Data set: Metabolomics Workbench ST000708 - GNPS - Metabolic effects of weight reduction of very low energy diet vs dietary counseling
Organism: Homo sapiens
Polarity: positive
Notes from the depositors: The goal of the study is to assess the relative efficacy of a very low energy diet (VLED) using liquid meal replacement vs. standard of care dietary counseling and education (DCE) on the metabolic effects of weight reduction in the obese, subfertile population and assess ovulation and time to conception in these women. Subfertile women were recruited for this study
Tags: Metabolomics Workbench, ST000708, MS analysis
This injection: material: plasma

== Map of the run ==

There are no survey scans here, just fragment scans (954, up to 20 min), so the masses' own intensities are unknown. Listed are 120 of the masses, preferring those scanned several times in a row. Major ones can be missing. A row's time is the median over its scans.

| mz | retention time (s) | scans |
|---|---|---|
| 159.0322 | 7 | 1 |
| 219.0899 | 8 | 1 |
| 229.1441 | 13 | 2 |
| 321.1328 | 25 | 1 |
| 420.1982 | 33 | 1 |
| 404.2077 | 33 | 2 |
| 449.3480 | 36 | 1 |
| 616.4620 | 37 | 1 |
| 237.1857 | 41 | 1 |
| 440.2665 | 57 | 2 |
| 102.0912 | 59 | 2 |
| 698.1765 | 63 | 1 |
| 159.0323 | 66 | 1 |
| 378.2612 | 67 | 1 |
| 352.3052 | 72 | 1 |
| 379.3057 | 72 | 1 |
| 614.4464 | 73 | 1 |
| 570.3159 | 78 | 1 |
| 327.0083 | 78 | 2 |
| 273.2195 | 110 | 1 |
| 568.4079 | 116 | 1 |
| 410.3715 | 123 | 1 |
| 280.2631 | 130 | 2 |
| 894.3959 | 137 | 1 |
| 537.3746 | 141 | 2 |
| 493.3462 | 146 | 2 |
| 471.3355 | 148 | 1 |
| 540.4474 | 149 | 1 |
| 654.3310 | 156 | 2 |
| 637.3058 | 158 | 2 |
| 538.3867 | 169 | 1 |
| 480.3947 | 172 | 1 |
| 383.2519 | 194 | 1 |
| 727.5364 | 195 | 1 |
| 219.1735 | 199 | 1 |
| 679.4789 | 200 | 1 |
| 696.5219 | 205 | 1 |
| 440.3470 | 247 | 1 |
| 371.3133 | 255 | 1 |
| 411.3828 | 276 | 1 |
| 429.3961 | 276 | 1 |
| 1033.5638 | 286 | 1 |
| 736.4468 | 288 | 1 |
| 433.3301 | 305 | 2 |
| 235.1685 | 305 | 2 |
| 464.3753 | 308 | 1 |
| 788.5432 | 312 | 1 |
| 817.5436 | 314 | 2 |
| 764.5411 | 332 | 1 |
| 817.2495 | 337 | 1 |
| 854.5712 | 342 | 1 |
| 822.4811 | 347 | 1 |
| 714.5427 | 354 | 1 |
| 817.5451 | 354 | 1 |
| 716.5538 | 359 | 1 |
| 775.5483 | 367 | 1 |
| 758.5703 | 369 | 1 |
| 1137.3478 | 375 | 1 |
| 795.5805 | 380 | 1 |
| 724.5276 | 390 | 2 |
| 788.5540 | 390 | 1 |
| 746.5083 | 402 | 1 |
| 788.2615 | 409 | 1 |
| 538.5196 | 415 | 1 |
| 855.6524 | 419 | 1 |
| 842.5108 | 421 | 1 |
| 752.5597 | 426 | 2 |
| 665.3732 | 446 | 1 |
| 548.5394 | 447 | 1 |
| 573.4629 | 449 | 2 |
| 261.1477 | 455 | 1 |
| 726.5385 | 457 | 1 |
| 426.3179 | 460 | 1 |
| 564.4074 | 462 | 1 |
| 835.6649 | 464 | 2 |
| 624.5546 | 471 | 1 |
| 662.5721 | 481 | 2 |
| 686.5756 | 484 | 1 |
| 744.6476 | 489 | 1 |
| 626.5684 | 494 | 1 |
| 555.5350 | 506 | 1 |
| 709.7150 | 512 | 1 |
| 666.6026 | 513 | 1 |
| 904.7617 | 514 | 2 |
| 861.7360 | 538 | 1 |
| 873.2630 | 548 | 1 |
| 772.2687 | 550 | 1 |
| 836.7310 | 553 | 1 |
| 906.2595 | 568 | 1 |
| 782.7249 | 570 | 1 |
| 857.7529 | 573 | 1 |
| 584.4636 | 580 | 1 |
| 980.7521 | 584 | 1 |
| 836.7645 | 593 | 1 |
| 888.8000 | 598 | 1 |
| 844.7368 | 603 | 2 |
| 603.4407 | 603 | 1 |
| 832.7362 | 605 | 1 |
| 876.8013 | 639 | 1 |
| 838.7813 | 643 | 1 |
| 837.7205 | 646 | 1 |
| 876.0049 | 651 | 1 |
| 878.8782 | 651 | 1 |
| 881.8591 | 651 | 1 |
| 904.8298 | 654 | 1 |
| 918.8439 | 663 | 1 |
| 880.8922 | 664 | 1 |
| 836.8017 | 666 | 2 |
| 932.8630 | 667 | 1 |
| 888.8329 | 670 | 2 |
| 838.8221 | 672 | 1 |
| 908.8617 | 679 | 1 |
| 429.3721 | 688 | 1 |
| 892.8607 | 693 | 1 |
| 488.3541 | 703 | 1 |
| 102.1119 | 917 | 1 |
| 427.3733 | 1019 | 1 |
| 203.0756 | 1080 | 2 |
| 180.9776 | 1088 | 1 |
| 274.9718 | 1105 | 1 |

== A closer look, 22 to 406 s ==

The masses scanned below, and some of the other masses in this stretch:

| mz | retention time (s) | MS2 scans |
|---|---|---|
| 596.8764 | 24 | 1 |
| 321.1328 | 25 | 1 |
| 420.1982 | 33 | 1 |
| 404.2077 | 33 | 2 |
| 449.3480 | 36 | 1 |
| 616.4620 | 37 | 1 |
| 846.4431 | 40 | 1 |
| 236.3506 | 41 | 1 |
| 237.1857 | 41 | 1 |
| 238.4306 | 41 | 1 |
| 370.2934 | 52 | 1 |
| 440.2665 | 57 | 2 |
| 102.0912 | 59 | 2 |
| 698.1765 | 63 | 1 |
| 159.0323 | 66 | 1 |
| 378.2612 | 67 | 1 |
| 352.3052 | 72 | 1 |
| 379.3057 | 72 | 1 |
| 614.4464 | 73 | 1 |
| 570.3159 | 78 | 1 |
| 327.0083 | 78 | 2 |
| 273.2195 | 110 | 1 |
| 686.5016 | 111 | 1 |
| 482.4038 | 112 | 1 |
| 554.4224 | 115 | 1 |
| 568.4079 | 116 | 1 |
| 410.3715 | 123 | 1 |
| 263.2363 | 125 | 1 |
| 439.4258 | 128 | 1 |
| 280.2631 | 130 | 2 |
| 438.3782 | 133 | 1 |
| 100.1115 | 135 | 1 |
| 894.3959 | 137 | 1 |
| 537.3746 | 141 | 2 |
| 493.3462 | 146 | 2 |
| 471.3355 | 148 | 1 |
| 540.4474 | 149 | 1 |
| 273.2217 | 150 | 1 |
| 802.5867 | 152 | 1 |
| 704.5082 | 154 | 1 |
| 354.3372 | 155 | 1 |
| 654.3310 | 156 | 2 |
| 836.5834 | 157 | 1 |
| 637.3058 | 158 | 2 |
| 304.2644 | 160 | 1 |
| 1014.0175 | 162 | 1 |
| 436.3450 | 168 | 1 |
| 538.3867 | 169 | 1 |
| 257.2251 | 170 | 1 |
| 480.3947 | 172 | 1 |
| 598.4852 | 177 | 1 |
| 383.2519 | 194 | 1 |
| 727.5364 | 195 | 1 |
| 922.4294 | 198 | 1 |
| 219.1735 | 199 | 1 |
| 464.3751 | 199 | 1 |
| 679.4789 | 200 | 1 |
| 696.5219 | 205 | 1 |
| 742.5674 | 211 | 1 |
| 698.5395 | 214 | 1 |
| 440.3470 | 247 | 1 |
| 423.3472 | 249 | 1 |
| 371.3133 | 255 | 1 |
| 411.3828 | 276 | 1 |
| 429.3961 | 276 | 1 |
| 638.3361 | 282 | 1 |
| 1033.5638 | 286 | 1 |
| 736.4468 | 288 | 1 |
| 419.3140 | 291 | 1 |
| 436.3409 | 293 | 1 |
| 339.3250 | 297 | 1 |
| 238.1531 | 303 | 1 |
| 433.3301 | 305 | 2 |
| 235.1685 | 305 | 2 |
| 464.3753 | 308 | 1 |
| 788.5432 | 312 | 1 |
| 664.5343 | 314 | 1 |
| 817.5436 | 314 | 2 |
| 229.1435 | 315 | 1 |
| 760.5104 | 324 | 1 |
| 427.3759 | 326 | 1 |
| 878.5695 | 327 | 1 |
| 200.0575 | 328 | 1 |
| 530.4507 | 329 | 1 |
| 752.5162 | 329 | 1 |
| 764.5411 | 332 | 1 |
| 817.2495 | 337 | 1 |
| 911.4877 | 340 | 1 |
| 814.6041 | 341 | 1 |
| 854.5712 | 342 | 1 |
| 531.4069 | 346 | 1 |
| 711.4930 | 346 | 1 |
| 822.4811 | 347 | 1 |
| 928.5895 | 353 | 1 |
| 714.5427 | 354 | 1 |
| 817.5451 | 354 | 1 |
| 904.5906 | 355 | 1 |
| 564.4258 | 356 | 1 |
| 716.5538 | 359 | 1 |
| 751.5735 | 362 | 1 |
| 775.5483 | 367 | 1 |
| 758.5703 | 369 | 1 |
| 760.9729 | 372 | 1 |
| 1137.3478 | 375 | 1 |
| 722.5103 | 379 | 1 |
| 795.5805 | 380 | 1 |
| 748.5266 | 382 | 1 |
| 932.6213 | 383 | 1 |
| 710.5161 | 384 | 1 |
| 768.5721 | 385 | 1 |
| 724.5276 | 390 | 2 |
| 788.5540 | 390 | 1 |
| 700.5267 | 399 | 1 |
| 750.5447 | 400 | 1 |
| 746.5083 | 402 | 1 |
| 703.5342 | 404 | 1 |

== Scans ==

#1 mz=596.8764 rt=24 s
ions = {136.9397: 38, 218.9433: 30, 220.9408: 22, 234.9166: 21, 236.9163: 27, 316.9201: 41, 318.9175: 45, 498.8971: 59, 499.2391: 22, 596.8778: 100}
Likely inorganic or metal-containing ion.

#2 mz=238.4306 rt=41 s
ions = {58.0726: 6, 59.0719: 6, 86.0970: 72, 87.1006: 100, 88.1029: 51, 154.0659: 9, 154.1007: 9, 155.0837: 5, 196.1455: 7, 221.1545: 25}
Unknown.

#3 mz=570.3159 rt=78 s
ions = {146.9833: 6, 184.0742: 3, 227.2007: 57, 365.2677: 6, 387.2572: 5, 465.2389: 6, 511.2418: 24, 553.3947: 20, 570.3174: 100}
Tentative composition C27H50NNaO8P+.
Peak formulas, by exact mass:
  146.9833: C4H4O4P+
  227.2007: C14H27O2+
  511.2418: C24H41NaO8P+ (loss of C3H9N)
  570.3174: C27H50NNaO8P+ precursor

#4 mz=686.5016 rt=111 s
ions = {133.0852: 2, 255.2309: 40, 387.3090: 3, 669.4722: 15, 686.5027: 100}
Tentatively CCCCCCCCCCCCCC(=O)OCCOCCOCCOCCOCCOCCOCCOCCOCCOCCO or a related isomer (C34H68O12, [M+NH4]+).
Peak formulas, by exact mass:
  133.0852: C6H13O3+
  255.2309: C16H31O2+
  686.5027: C34H72NO12+ precursor

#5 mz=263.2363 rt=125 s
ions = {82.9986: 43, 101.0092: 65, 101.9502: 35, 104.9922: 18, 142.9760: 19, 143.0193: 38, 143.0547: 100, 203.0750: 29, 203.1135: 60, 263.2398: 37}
Tentative composition C18H31O+. Another ion of the same compound would help confirm this. Much of the strong signal is not assigned to this ion.

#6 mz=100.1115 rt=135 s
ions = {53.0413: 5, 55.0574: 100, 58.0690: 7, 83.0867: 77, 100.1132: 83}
Composition C6H14N+; not identified further. This scan alone may not settle the call.

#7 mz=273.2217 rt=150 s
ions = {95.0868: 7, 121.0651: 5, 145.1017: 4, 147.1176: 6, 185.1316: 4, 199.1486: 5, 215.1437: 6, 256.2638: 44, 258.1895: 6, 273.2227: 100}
Tentative composition C19H29O+.

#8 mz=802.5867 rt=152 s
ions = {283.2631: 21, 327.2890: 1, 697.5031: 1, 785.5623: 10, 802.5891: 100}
Tentative composition C40H84NO14+.
Peak formulas, by exact mass:
  283.2631: C18H35O2+
  327.2890: C20H39O3+
  785.5623: C40H81O14+ (loss of NH3)
  802.5891: C40H84NO14+ precursor
Candidates for C40H80O14 [M+NH4]+, with the chance of each:
  CCCCCCCCCCCCCCCC(=O)OCCOCCOCCOCCOCCOCCOCCOCCOCCOCCOCCOCCO, p=0.11
  none of these, p=0.89

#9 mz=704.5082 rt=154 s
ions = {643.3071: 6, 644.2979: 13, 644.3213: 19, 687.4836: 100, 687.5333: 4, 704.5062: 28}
Neutral losses: NH3 to 687.4836. Ranked ion formulas (unconfirmed): C33H76N3O8P2+, score 0.41.

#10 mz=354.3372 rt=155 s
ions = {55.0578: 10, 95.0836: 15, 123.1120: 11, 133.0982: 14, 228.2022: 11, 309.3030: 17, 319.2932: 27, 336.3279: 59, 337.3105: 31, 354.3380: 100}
Tentative composition C22H44NO2+.

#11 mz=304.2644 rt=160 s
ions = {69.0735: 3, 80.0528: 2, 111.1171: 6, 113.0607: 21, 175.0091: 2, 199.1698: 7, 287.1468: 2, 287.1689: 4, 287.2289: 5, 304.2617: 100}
Small ions: 111.1171 C8H15+.

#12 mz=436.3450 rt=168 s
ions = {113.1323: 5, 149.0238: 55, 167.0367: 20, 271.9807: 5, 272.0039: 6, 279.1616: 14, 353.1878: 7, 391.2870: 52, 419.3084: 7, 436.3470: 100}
Neutral losses: C2H7N to 391.2870. Small ions: 113.1323 C8H17+. Ranked ion formulas (unconfirmed): C23H50NO4S+, score 0.16.

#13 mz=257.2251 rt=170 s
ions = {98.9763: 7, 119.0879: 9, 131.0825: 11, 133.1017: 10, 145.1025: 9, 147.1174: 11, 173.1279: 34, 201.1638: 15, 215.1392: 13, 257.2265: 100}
Tentative composition C19H29+. This spectrum alone may not be enough to confirm it.

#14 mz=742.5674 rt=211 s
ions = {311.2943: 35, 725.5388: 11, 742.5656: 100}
Tentatively CCCCCCCCCCCCCCCCCC(=O)OCCOCCOCCOCCOCCOCCOCCOCCOCCOCCO or a related isomer (C38H76O12, [M+NH4]+). Class: Fatty Acyls.
Peak formulas, by exact mass:
  311.2943: C20H39O2+
  725.5388: C38H77O12+ (loss of NH3)
  742.5656: C38H80NO12+ precursor

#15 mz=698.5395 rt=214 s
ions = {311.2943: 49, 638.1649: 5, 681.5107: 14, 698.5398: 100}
Ion C36H76NO11+, likely [M+NH4]+ of C36H72O11; structure open. Class: Fatty Acyls.
Peak formulas, by exact mass:
  311.2943: C20H39O2+
  681.5107: C36H73O11+ (loss of NH3)
  698.5398: C36H76NO11+ precursor
Candidates for C36H72O11 [M+NH4]+, with the chance of each:
  CCCCCCCCCCCCCCCCCC(=O)OCCOCCOCCOCCOCCOCCOCCOCCOCCO, p=0.49
  none of these, p=0.51

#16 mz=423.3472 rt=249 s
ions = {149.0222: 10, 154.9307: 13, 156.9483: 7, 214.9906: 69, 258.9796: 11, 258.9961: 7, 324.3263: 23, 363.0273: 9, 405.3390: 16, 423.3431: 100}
Neutral losses: H2O to 405.3390.

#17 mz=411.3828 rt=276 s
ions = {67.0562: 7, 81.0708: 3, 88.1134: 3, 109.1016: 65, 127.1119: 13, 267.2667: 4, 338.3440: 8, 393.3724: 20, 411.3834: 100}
Composition C26H51O3+; not identified further. Class: Fatty Acyls.
Peak formulas, by exact mass:
  81.0708: C6H9+
  109.1016: C8H13+
  127.1119: C8H15O+
  267.2667: C18H35O+
  393.3724: C26H49O2+ (loss of H2O)
  411.3834: C26H51O3+ precursor

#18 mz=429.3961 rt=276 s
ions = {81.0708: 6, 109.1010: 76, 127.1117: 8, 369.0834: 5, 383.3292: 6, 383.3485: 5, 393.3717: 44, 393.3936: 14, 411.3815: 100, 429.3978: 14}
Ion C26H53O4+, likely [M+H]+ of C26H52O4; structure open. Class: Fatty Acyls.
Peak formulas, by exact mass:
  81.0708: C6H9+
  109.1010: C8H13+
  127.1117: C8H15O+
  393.3717: C26H49O2+ (loss of 2 H2O)
  411.3815: C26H51O3+ (loss of H2O)
  429.3978: C26H53O4+ precursor

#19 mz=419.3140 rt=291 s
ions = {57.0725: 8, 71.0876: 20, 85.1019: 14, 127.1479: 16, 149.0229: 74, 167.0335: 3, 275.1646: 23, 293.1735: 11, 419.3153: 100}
Composition C26H43O4+; not identified further.
Peak formulas, by exact mass:
  85.1019: C6H13+
  127.1479: C9H19+
  149.0229: C8H5O3+
  167.0335: C8H7O4+
  275.1646: C17H23O3+
  293.1735: C17H25O4+
  419.3153: C26H43O4+ precursor

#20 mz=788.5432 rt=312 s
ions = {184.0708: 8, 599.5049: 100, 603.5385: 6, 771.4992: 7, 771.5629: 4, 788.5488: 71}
Fragments are those of a phosphatidylglycerol (or its isomer BMP). Mass fits PG 36:4, C42H75O10P, as [M+NH4]+.
Peak formulas, by exact mass:
  599.5049: C39H67O4+
  788.5488: C42H79NO10P+ precursor

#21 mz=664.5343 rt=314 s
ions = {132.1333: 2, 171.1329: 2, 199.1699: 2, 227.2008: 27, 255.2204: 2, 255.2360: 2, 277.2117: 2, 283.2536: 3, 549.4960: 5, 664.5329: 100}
Ion C36H74NO9+, likely [M+NH4]+ of C36H70O9; structure open. This scan alone may not settle the call.
Peak formulas, by exact mass:
  199.1699: C12H23O2+
  227.2008: C14H27O2+
  664.5329: C36H74NO9+ precursor

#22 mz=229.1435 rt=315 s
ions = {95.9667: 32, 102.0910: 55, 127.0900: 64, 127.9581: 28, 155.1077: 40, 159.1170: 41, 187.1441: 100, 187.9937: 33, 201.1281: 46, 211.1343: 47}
Neutral losses: H2O to 211.1343.

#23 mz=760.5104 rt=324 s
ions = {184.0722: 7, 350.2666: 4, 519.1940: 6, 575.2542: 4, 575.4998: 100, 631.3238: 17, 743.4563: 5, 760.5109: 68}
[M+H]+ of PS 34:2, C40H74NO10P (rule-based lipid annotation).
Peak formulas, by exact mass:
  575.4998: C37H67O4+
  760.5109: C40H75NO10P+ precursor

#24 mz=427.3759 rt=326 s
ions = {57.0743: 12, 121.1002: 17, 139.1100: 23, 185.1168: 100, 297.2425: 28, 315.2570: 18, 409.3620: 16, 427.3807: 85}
Ion C26H51O4+, likely [M+H]+ of C26H50O4; structure open. Class: Fatty Acyls.
Peak formulas, by exact mass:
  121.1002: C9H13+
  185.1168: C10H17O3+
  297.2425: C18H33O3+
  427.3807: C26H51O4+ precursor

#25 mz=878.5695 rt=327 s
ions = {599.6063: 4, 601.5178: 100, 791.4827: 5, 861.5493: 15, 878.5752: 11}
Fragments are those of a phosphatidylinositol. Mass fits PI 36:3, C45H81O13P, as [M+NH4]+.
Peak formulas, by exact mass:
  601.5178: C39H69O4+
  861.5493: C45H82O13P+ (loss of NH3)
  878.5752: C45H85NO13P+ precursor

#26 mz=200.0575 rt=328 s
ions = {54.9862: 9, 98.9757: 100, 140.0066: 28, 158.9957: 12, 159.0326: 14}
Reads as calcium adduct ion (CaC7H14NO3+).

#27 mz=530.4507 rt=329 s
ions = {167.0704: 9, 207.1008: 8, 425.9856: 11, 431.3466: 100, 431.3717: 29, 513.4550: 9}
Ranked ion formulas (unconfirmed): C29H60N3O5+, score 0.09.

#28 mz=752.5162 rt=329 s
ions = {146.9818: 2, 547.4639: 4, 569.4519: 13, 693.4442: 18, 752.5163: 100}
Ion C40H76NNaO8P+, likely [M+Na]+ of C40H76NO8P; structure open.
Peak formulas, by exact mass:
  146.9818: C2H5NaO4P+
  693.4442: C37H67NaO8P+ (loss of C3H9N)
  752.5163: C40H76NNaO8P+ precursor

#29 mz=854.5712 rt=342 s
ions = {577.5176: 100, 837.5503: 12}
Fragments are those of a phosphatidylinositol. Mass fits PI 34:1, C43H81O13P, as [M+NH4]+. Only the total of carbons and double bonds is known.
Peak formulas, by exact mass:
  577.5176: C37H69O4+
  837.5503: C43H82O13P+ (loss of NH3)

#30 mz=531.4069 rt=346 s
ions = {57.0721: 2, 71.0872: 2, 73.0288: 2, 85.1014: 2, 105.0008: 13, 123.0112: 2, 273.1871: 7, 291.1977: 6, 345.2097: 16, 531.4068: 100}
Ion C30H59O5S+, likely [M+H]+ of C30H58O5S; structure open. Class: Carboxylic acids and derivatives.
Peak formulas, by exact mass:
  73.0288: C3H5O2+
  85.1014: C6H13+
  105.0008: C3H5O2S+
  123.0112: C3H7O3S+
  273.1871: C15H29O2S+
  291.1977: C15H31O3S+
  345.2097: C18H33O4S+
  531.4068: C30H59O5S+ precursor
Candidates for C30H58O5S [M+H]+, with the chance of each:
  CCCCCCCCCCCCOC(=O)CCSCCC(=O)OCCCCCCCCCCCCO (in silico), p=0.14
  Didodecyl 3,3'-sulphinylbispropionate, CCCCCCCCCCCCOC(=O)CC[S+]([O-])CCC(=O)OCCCCCCCCCCCC, p=0.13
  CCCCCCCCCCCCOC(=O)CCSCCC(=O)OCCCCCCC(O)CCCCC, p=0.08
  none of these, p=0.65

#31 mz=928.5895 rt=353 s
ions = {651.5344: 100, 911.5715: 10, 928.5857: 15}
Fragments are those of a phosphatidylinositol. Mass fits PI 40:6, C49H83O13P, as [M+NH4]+.

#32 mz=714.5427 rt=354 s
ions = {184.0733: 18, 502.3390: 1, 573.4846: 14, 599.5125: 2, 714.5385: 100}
ether phosphatidylcholine; PC O-32:3; C40H76NO7P; [M+H]+.
Peak formulas, by exact mass:
  184.0733: C5H15NO4P+
  573.4846: C37H65O4+
  714.5385: C40H77NO7P+ precursor

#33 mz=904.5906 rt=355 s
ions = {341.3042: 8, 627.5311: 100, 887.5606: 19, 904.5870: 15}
PI 38:4, C47H83O13P, [M+NH4]+; phosphatidylinositol by its class-specific fragments. Only the total of carbons and double bonds is known.
Peak formulas, by exact mass:
  341.3042: C21H41O3+
  627.5311: C41H71O4+
  887.5606: C47H84O13P+ (loss of NH3)
  904.5870: C47H87NO13P+ precursor

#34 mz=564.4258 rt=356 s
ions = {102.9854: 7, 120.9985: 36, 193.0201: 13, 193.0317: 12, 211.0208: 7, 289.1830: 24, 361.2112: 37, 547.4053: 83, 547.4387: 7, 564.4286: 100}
Composition C30H62NO6S+; not identified further.
Peak formulas, by exact mass:
  102.9854: C3H3O2S+
  193.0317: C10H9O2S+
  289.1830: C15H29O3S+
  547.4053: C30H59O6S+ (loss of NH3)
  564.4286: C30H62NO6S+ precursor

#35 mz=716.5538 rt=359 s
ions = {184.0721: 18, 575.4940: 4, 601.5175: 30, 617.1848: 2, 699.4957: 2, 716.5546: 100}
ether phosphatidylcholine; PC O-32:2; C40H78NO7P; [M+H]+. Only the total of carbons and double bonds is known.
Peak formulas, by exact mass:
  184.0721: C5H15NO4P+
  601.5175: C39H69O4+
  716.5546: C40H79NO7P+ precursor

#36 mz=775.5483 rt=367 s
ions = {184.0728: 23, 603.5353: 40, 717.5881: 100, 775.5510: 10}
Tentative composition C42H80O10P+. Much of the strong signal is not assigned to this ion.

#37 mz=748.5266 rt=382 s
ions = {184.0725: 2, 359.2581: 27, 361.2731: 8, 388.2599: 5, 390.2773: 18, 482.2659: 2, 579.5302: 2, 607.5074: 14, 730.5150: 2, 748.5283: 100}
Composition C43H75NO7P+; not identified further. Class: Glycerophospholipids.
Peak formulas, by exact mass:
  184.0725: C5H15NO4P+
  359.2581: C23H35O3+
  361.2731: C23H37O3+
  388.2599: C20H39NO4P+
  482.2659: C25H41NO6P+
  607.5074: C41H67O3+
  730.5150: C43H73NO6P+ (loss of H2O)
  748.5283: C43H75NO7P+ precursor

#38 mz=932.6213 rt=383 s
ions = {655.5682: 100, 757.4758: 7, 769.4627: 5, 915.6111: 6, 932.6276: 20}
Composition C49H91NO13P+; not identified further. Class: Glycerophospholipids.

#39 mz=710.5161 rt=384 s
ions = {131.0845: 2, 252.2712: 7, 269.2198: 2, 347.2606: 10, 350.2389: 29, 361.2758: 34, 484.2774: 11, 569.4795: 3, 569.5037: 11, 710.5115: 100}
Tentative composition C40H73NO7P+.
Peak formulas, by exact mass:
  131.0845: C10H11+
  347.2606: C25H33N+•
  569.5037: C35H70O3P+
  710.5115: C40H73NO7P+ precursor

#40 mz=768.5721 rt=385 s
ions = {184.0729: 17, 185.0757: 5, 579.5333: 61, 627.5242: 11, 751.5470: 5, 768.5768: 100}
Composition C40H83NO10P+; not identified further. Class: Glycerophospholipids.
Peak formulas, by exact mass:
  184.0729: C5H15NO4P+
  579.5333: C37H71O4+
  751.5470: C40H80O10P+ (loss of NH3)
  768.5768: C40H83NO10P+ precursor

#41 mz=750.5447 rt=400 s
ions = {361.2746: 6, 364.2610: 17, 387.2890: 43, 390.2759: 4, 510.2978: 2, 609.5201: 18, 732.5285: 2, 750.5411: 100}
Ion C43H77NO7P+, likely [M+H]+ of C43H76NO7P; structure open. Class: Glycerophospholipids.
Peak formulas, by exact mass:
  361.2746: C23H37O3+
  387.2890: C25H39O3+
  390.2759: C20H41NO4P+
  510.2978: C27H45NO6P+
  732.5285: C43H75NO6P+ (loss of H2O)
  750.5411: C43H77NO7P+ precursor

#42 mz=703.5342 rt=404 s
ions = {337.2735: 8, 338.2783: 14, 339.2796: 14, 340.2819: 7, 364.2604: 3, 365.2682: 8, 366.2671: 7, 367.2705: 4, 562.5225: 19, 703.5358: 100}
Ranked ion formulas (unconfirmed): C40H71N4O6+, score 0.22.

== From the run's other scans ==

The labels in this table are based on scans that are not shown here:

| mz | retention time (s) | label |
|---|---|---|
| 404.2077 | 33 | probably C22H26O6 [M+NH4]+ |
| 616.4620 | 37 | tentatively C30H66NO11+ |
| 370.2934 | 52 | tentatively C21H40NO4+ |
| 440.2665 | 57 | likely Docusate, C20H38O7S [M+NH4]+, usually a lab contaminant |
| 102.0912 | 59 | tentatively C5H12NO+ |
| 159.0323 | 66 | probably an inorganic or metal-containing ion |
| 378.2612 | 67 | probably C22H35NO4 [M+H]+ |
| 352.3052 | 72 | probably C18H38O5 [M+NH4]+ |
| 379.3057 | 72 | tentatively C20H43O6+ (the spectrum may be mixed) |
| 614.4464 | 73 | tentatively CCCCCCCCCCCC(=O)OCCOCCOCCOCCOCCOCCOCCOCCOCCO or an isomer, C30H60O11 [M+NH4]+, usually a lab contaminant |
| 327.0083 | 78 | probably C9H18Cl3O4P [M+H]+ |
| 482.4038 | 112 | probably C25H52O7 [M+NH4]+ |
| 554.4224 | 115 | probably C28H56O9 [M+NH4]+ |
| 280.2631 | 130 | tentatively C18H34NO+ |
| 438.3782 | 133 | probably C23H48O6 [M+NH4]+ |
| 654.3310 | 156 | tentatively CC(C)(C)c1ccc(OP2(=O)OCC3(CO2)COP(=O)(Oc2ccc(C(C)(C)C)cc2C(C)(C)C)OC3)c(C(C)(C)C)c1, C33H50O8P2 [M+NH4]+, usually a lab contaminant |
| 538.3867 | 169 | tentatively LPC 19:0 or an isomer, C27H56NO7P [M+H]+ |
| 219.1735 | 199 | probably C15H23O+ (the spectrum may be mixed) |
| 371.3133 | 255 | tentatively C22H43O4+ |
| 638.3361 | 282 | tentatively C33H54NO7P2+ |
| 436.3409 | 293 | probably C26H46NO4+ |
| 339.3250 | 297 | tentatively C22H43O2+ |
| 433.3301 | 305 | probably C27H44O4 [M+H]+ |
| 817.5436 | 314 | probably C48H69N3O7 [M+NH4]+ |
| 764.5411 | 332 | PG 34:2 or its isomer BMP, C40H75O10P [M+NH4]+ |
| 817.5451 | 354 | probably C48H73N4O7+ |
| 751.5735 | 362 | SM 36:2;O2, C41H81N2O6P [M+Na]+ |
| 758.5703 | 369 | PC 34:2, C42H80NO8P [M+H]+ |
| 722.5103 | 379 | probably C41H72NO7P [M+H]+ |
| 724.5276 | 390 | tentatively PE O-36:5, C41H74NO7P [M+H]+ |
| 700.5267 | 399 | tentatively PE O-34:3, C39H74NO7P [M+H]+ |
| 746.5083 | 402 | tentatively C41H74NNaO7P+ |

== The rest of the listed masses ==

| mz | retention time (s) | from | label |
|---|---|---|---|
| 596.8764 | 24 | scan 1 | probably an inorganic or metal-containing ion |
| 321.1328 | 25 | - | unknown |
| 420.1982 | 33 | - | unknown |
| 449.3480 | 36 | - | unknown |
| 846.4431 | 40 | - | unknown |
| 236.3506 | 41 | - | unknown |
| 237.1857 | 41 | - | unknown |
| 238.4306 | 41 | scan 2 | unknown |
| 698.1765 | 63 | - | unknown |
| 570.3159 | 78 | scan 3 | tentatively C27H50NNaO8P+ |
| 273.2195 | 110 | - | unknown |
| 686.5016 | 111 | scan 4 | tentatively CCCCCCCCCCCCCC(=O)OCCOCCOCCOCCOCCOCCOCCOCCOCCOCCO or an isomer, C34H68O12 [M+NH4]+, usually a lab contaminant |
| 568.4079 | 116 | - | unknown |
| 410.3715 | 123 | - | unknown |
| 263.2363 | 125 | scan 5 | tentatively C18H31O+ (the spectrum may be mixed) |
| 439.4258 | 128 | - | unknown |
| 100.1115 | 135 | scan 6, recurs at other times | probably C6H14N+ (perhaps background, or a peak's tail) |
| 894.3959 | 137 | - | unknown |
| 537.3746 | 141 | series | likely an ethoxylated polymer, one of a series 44.026 Da apart in neutral mass |
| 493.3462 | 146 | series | likely an ethoxylated polymer, one of a series 44.026 Da apart in neutral mass |
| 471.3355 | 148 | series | likely an ethoxylated polymer, one of a series 44.026 Da apart in neutral mass |
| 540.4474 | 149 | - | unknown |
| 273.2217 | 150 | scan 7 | tentatively C19H29O+ |
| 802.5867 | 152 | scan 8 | tentatively C40H84NO14+ |
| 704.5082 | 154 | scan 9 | unknown |
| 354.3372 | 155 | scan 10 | tentatively C22H44NO2+ |
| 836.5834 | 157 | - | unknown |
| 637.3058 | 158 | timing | probably [M+H]+ of the molecule that gives 654.3310 (C33H50O8P2), usually a lab contaminant |
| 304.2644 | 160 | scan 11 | unknown |
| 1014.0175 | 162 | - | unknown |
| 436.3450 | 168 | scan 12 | unknown |
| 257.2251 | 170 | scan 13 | tentatively C19H29+ |
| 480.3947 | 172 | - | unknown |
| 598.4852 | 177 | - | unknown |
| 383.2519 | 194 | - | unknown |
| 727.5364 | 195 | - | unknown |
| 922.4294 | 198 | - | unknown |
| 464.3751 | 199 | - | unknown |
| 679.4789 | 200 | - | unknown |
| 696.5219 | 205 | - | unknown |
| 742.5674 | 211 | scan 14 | tentatively CCCCCCCCCCCCCCCCCC(=O)OCCOCCOCCOCCOCCOCCOCCOCCOCCOCCO or an isomer, C38H76O12 [M+NH4]+, usually a lab contaminant |
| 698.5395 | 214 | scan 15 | probably C36H72O11 [M+NH4]+ |
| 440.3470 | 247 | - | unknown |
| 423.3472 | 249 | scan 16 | unknown |
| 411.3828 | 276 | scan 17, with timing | probably [M+H-H2O]+ of the molecule that gives 429.3961 (C26H52O4) |
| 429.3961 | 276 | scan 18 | probably C26H52O4 [M+H]+ |
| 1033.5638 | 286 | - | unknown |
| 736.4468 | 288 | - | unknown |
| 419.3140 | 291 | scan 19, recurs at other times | C26H43O4+ (perhaps background, or a peak's tail) |
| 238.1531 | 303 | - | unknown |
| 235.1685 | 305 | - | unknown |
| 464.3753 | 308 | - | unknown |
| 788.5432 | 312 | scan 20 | PG 36:4 or its isomer BMP, C42H75O10P [M+NH4]+ |
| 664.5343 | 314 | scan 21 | probably C36H70O9 [M+NH4]+ |
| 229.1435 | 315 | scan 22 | unknown |
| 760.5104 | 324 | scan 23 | PS 34:2, C40H74NO10P [M+H]+ |
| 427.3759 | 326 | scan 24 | probably C26H50O4 [M+H]+ |
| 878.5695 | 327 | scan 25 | PI 36:3, C45H81O13P [M+NH4]+ |
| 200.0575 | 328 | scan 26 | probably a calcium adduct ion |
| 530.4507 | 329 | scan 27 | unknown |
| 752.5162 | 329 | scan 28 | probably C40H76NO8P [M+Na]+ |
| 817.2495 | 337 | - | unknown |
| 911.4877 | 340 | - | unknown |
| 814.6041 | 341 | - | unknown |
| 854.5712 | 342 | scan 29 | PI 34:1, C43H81O13P [M+NH4]+ |
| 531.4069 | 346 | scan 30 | probably C30H58O5S [M+H]+ |
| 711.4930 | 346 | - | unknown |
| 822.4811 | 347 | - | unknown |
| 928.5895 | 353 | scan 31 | PI 40:6, C49H83O13P [M+NH4]+ |
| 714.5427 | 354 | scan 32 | PC O-32:3, C40H76NO7P [M+H]+ |
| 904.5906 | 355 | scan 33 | PI 38:4, C47H83O13P [M+NH4]+ |
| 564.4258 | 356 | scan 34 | C30H62NO6S+ |
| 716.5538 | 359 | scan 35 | PC O-32:2, C40H78NO7P [M+H]+ |
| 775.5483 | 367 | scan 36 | tentatively C42H80O10P+ (the spectrum may be mixed) |
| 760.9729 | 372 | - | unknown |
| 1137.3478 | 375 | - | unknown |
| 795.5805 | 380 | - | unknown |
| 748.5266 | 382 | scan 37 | C43H75NO7P+ |
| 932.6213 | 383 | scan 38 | C49H91NO13P+ |
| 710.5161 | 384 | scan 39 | tentatively C40H73NO7P+ |
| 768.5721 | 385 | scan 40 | C40H83NO10P+ |
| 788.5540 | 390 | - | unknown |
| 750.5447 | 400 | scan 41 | probably C43H76NO7P [M+H]+ |
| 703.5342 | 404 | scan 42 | unknown |

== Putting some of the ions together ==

- At 156 s, 2 masses probably come from one molecule, tentatively CC(C)(C)c1ccc(OP2(=O)OCC3(CO2)COP(=O)(Oc2ccc(C(C)(C)C)cc2C(C)(C)C)OC3)c(C(C)(C)C)c1 (C33H50O8P2), usually a lab contaminant: 654.3310 [M+NH4]+ and 637.3058 [M+H]+.
- At 276 s, 2 masses probably come from one molecule, C26H52O4: 429.3961 [M+H]+ and 411.3828 [M+H-H2O]+.